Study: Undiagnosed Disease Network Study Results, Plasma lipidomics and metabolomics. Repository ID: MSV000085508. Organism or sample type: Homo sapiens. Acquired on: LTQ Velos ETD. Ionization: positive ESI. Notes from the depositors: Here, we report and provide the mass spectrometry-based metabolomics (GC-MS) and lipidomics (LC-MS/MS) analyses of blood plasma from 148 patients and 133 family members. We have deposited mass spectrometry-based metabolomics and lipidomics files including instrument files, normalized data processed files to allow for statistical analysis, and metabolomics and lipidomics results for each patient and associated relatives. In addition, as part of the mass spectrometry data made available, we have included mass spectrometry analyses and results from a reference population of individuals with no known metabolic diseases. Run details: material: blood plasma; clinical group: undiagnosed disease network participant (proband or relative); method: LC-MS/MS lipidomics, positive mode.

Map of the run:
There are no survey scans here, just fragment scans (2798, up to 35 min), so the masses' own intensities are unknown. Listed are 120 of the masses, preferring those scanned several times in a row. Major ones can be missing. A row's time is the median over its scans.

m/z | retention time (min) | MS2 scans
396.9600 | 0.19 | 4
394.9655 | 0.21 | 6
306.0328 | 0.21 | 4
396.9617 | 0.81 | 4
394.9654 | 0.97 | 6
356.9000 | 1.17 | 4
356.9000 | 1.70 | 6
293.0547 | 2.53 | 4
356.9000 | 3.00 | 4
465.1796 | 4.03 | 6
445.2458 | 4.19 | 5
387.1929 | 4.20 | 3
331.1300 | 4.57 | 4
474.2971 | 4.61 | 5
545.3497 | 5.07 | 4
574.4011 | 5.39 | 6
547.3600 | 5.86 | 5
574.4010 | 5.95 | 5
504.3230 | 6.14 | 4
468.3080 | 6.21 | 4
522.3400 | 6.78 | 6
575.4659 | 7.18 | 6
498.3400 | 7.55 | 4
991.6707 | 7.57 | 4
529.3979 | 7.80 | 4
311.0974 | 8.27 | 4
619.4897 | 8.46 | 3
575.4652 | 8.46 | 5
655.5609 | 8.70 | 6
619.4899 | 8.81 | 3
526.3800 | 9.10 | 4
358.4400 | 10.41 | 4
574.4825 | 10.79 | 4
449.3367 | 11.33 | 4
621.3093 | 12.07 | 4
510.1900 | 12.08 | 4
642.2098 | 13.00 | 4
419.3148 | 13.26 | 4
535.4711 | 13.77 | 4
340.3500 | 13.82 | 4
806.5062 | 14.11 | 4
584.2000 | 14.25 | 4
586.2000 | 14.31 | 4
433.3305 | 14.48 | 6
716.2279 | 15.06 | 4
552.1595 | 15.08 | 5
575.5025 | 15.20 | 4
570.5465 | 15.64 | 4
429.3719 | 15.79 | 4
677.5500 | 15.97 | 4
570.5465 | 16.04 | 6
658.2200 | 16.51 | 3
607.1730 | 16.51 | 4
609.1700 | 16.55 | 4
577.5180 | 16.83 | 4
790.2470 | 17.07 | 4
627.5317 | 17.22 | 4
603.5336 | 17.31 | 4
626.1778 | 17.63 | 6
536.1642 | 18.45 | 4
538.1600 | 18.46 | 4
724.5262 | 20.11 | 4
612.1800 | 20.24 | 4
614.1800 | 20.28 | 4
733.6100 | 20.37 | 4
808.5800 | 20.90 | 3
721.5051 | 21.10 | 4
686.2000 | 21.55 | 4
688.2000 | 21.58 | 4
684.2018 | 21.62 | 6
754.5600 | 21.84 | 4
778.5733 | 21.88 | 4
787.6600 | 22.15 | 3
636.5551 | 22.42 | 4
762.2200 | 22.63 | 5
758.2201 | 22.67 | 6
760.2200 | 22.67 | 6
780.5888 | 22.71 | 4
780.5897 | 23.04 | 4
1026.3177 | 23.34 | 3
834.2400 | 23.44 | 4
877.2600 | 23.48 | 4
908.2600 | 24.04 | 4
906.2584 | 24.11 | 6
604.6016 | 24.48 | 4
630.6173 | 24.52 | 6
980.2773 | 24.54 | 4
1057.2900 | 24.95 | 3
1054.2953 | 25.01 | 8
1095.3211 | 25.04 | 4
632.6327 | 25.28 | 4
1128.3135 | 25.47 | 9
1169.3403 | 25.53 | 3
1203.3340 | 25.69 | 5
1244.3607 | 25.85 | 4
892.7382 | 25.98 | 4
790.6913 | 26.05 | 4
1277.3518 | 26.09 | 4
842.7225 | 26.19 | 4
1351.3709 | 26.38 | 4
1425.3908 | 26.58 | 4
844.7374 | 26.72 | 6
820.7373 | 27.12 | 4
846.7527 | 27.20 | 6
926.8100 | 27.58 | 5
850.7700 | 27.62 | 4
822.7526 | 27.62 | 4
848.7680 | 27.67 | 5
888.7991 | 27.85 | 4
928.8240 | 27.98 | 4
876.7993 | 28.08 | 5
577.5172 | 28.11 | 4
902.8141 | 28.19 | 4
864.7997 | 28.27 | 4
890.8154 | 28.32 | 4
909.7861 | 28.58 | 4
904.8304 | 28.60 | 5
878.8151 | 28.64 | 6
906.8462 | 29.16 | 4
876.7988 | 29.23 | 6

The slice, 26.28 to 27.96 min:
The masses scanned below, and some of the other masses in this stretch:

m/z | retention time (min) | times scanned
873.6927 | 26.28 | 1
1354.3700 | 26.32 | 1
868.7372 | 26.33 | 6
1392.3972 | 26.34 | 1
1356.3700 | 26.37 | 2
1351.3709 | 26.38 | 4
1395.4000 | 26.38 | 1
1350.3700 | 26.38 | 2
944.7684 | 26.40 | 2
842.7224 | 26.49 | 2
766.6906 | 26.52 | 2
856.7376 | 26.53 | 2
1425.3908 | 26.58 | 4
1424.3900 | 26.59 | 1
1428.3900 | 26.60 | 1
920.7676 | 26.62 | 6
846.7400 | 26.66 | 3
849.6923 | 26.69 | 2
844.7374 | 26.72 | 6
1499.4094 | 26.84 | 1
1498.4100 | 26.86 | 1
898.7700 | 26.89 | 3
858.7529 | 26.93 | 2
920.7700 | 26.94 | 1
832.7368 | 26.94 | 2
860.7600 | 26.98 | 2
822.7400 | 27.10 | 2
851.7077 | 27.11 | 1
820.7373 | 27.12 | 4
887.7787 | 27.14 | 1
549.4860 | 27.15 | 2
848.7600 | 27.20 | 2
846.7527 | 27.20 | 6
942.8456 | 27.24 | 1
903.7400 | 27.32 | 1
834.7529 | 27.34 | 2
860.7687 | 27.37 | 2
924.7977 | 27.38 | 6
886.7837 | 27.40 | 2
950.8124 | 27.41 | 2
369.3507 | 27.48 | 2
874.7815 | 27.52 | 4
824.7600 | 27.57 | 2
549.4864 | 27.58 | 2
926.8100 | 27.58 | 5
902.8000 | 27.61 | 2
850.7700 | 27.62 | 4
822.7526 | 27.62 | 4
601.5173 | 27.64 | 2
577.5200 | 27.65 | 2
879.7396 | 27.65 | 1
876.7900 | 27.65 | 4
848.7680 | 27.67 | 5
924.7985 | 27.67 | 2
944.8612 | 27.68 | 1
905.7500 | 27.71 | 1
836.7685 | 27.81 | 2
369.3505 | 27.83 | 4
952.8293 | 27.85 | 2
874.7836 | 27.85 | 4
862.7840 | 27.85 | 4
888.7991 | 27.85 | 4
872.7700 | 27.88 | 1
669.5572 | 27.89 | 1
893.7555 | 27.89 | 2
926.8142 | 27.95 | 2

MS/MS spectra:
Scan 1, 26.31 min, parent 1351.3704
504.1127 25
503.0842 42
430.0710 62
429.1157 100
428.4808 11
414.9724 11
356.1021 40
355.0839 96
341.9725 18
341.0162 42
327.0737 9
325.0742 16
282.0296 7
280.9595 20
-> Likely siloxane background ion. A better scan would help confirm this. (p = 0.93)

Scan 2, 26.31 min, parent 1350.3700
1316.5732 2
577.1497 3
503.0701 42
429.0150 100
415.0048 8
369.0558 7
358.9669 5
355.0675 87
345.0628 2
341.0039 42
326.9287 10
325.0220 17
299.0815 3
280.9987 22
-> Likely siloxane background ion. A better scan would help confirm this. (p = 0.93)

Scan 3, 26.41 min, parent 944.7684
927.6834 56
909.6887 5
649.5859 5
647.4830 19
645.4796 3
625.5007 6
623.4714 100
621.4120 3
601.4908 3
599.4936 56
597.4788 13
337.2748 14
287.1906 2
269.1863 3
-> Ion formula probably C61H102NO6+.

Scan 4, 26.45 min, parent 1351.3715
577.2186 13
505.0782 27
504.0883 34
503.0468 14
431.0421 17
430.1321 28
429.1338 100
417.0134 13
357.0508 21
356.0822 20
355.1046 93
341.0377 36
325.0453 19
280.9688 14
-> Likely siloxane background ion. A better scan would help confirm this. (p = 0.93)

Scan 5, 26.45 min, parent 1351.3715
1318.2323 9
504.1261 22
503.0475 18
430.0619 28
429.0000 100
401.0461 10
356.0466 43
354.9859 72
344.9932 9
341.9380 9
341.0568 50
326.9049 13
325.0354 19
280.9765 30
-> Likely siloxane background ion. A better scan would help confirm this. (p = 0.93)

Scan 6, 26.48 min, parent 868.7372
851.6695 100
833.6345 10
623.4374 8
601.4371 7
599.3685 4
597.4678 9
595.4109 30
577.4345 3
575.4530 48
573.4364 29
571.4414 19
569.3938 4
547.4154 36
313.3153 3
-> Ion formula probably C55H98NO6+. Much of the strong signal is not assigned to this ion.

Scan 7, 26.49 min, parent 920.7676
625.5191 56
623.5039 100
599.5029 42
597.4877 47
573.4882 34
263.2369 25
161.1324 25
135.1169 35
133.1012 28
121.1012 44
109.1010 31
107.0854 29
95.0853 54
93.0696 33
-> Level 3: TG 56:8 | C59H98O6 | [M+NH4]+.

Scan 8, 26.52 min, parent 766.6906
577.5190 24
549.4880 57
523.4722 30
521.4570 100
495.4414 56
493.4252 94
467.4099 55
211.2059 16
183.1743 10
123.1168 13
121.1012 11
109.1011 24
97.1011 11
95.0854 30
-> [M+NH4]+ of TG 44:1, C47H88O6 (rule-based lipid annotation). Sum composition; the individual chains are not resolved.

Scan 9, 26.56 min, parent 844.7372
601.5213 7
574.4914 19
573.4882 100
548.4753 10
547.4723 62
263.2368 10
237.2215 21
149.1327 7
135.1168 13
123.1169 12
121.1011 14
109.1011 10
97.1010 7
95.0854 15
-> Lipid: TG 50:4 (C53H94O6, [M+NH4]+). Sum composition; the individual chains are not resolved.

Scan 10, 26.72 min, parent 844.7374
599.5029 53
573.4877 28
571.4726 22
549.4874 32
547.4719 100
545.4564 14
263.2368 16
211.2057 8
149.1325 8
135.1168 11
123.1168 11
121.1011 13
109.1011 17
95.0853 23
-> [M+NH4]+ of TG 50:4, C53H94O6 (rule-based lipid annotation). Only the total of carbons and double bonds is known.

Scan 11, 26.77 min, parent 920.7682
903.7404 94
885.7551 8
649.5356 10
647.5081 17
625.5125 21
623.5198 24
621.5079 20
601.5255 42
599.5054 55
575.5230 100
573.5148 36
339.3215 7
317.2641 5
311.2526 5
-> Ion formula C59H102NO6+; adduct and structure open. (p = 0.99)

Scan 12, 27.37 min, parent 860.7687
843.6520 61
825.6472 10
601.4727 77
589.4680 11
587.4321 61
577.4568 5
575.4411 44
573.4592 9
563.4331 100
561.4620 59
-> Ion formula probably C54H102NO6+. Much of the strong signal is not assigned to this ion.

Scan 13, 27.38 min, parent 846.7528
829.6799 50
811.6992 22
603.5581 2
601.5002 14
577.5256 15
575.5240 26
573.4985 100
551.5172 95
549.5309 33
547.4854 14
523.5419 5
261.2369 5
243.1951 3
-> Ion formula C53H100NO6+; adduct and structure open. A better scan would help confirm this.

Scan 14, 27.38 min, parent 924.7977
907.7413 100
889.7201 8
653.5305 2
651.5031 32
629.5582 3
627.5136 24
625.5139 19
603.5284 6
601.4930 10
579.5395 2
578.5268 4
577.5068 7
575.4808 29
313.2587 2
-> Ion formula C59H106NO6+; adduct and structure open. Much of the strong signal is not assigned to this ion.

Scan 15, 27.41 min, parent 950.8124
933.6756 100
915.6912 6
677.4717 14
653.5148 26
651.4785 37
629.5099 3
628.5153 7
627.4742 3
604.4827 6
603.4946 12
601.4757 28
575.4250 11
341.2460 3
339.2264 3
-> Ion formula probably C61H108NO6+. A better scan would help confirm this. Much of the strong signal is not assigned to this ion.

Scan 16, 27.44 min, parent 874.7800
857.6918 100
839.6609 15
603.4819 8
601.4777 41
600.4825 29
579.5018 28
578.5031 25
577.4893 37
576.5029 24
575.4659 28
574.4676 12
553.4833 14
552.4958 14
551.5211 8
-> Ion formula C55H104NO6+; adduct and structure open. A better scan would help confirm this. Much of the strong signal is not assigned to this ion.

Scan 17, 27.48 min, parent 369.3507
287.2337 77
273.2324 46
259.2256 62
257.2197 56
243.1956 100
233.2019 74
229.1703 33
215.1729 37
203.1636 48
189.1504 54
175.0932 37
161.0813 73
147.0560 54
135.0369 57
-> Ion formula C27H45+; adduct and structure open. A better scan would help confirm this. Much of the strong signal is not assigned to this ion.

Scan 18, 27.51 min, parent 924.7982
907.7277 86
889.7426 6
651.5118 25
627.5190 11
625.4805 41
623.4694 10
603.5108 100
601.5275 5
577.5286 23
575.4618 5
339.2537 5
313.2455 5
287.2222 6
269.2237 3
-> Ion formula probably C59H106NO6+. Much of the strong signal is not assigned to this ion.

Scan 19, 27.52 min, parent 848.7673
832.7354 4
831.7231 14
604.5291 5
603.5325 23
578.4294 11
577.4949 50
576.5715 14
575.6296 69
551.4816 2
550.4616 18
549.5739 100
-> Ion formula probably C53H102NO6+.

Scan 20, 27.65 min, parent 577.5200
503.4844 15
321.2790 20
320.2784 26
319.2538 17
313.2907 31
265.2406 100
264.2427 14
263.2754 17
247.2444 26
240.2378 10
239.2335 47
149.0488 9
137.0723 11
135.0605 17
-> Ion formula C37H69O4+; adduct and structure open. A better scan would help confirm this. Much of the strong signal is not assigned to this ion.

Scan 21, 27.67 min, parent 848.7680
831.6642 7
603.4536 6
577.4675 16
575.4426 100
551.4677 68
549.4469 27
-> Ion formula C53H102NO6+; adduct and structure open. A better scan would help confirm this.

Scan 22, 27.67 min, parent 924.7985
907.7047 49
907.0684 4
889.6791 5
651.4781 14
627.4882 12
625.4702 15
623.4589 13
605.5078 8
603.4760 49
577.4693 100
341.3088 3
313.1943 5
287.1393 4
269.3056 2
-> Ion formula C59H106NO6+; adduct and structure open. (p = 0.97) Class: Glycerolipids. A better scan would help confirm this.

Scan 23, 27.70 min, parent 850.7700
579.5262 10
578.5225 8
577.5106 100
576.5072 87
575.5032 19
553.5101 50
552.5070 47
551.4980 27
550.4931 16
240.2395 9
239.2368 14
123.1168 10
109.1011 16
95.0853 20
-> Small ions: 123.1168 C9H15+, 109.1011 C8H13+, 95.0853 C7H11+.

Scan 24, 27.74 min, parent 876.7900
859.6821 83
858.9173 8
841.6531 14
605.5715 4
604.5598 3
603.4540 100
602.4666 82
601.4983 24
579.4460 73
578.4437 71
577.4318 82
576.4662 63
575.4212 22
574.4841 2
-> Ion formula probably C55H104NO6+. The selected precursor is its M+2 isotope peak.

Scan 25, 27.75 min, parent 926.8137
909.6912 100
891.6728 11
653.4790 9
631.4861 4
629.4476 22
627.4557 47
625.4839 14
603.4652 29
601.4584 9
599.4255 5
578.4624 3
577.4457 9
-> Ion formula probably C59H108NO6+. A better scan would help confirm this. Much of the strong signal is not assigned to this ion.

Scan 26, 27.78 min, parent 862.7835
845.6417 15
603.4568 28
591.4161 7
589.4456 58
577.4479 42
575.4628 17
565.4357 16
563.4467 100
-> Ion formula C54H104NO6+; adduct and structure open. A better scan would help confirm this. Much of the strong signal is not assigned to this ion.

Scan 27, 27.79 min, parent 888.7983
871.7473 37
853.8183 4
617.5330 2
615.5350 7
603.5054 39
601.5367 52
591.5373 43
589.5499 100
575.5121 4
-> Ion formula probably C56H106NO6+.

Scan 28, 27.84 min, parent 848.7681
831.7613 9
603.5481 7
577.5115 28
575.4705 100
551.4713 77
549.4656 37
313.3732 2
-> Ion formula C53H102NO6+; adduct and structure open. A better scan would help confirm this. Much of the strong signal is not assigned to this ion.

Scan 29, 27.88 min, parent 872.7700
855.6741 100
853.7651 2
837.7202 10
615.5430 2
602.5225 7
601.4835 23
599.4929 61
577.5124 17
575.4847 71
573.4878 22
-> Ion formula probably C55H102NO6+. Much of the strong signal is not assigned to this ion.

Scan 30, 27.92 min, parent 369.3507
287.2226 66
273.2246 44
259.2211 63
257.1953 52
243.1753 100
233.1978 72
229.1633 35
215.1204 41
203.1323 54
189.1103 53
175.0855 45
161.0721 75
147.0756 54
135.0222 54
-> Ion formula C27H45+; adduct and structure open. A better scan would help confirm this. Much of the strong signal is not assigned to this ion.

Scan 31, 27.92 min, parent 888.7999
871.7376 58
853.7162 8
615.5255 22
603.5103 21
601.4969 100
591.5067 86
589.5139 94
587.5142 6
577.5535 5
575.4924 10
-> Ion formula C56H106NO6+; adduct and structure open. A better scan would help confirm this. Much of the strong signal is not assigned to this ion.

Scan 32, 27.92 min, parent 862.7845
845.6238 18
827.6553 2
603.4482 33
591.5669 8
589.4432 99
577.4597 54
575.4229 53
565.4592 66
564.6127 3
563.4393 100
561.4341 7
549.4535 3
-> Ion formula probably C54H104NO6+. A better scan would help confirm this. Much of the strong signal is not assigned to this ion.

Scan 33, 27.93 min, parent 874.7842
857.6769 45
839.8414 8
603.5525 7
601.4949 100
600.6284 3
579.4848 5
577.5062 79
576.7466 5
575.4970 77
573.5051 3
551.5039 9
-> Ion formula probably C55H104NO6+. Much of the strong signal is not assigned to this ion.

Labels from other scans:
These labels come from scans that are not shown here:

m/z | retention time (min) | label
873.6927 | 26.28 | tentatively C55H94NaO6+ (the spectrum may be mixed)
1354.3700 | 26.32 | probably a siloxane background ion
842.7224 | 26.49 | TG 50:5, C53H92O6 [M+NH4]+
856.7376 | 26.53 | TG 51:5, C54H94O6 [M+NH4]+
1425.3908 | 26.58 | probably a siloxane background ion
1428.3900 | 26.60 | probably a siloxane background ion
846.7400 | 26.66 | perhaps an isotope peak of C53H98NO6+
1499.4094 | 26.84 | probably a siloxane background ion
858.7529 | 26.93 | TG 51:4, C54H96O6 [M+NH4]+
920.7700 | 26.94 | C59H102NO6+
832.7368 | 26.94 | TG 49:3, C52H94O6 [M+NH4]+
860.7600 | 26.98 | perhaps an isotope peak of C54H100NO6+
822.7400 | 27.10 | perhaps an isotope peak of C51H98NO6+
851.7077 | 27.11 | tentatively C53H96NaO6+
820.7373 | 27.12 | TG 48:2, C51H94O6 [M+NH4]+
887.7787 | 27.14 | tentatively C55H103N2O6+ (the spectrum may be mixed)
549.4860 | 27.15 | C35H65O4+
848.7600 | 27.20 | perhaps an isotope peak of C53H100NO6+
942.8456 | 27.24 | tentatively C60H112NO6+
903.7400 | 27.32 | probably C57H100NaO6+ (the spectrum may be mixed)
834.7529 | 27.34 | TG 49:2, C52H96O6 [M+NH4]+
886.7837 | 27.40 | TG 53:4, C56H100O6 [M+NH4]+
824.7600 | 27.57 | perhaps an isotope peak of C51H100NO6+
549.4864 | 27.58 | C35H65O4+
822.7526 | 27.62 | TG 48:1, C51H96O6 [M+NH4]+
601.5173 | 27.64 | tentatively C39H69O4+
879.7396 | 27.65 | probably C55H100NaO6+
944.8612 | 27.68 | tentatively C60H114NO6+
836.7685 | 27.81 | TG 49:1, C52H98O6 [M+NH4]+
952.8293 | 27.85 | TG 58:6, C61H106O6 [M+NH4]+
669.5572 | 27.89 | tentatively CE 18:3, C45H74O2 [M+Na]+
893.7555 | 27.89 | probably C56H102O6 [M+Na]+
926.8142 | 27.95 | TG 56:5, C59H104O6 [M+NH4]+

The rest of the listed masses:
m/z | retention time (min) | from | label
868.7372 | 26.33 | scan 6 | tentatively C55H98NO6+ (the spectrum may be mixed)
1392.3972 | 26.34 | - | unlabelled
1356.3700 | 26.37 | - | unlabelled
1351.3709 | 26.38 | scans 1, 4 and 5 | probably a siloxane background ion
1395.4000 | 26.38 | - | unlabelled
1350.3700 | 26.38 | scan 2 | probably a siloxane background ion
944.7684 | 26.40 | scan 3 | tentatively C61H102NO6+
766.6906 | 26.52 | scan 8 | TG 44:1, C47H88O6 [M+NH4]+
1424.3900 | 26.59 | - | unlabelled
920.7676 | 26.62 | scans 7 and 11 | TG 56:8, C59H98O6 [M+NH4]+
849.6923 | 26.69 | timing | probably [M+Na]+ of the molecule that gives 844.7374 (TG 50:4)
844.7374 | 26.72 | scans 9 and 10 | TG 50:4, C53H94O6 [M+NH4]+
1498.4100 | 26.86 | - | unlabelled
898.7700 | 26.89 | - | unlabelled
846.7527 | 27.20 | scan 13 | probably C53H100NO6+
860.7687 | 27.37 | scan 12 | tentatively C54H102NO6+ (the spectrum may be mixed)
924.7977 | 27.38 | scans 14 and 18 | probably C59H106NO6+ (the spectrum may be mixed)
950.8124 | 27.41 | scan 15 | tentatively C61H108NO6+ (the spectrum may be mixed)
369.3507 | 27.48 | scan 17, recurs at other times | probably C27H45+ (the spectrum may be mixed) (perhaps background, or a peak's tail)
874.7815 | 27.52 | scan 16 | probably C55H104NO6+ (the spectrum may be mixed)
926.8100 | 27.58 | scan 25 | tentatively C59H108NO6+ (the spectrum may be mixed)
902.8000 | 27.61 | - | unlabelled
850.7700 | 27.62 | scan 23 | unlabelled
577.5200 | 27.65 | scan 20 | probably C37H69O4+ (the spectrum may be mixed)
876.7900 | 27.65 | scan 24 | perhaps an isotope peak of C55H104NO6+
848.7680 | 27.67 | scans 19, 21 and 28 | tentatively C53H102NO6+
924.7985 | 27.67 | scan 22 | probably C59H106NO6+
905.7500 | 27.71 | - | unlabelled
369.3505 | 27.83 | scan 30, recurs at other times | probably C27H45+ (the spectrum may be mixed) (perhaps background, or a peak's tail)
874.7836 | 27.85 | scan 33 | tentatively C55H104NO6+ (the spectrum may be mixed)
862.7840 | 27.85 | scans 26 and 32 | probably C54H104NO6+ (the spectrum may be mixed)
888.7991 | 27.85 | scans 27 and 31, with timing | probably [M+NH4]+ of the molecule that gives 893.7555 (C56H102O6)
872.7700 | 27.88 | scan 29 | tentatively C55H102NO6+ (the spectrum may be mixed)

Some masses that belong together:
- At 26.72 min, 2 masses probably come from one molecule, TG 50:4 (C53H94O6): 844.7374 [M+NH4]+ and 849.6923 [M+Na]+.
- At 27.89 min, 2 masses probably come from one molecule, C56H102O6: 893.7555 [M+Na]+ and 888.7991 [M+NH4]+.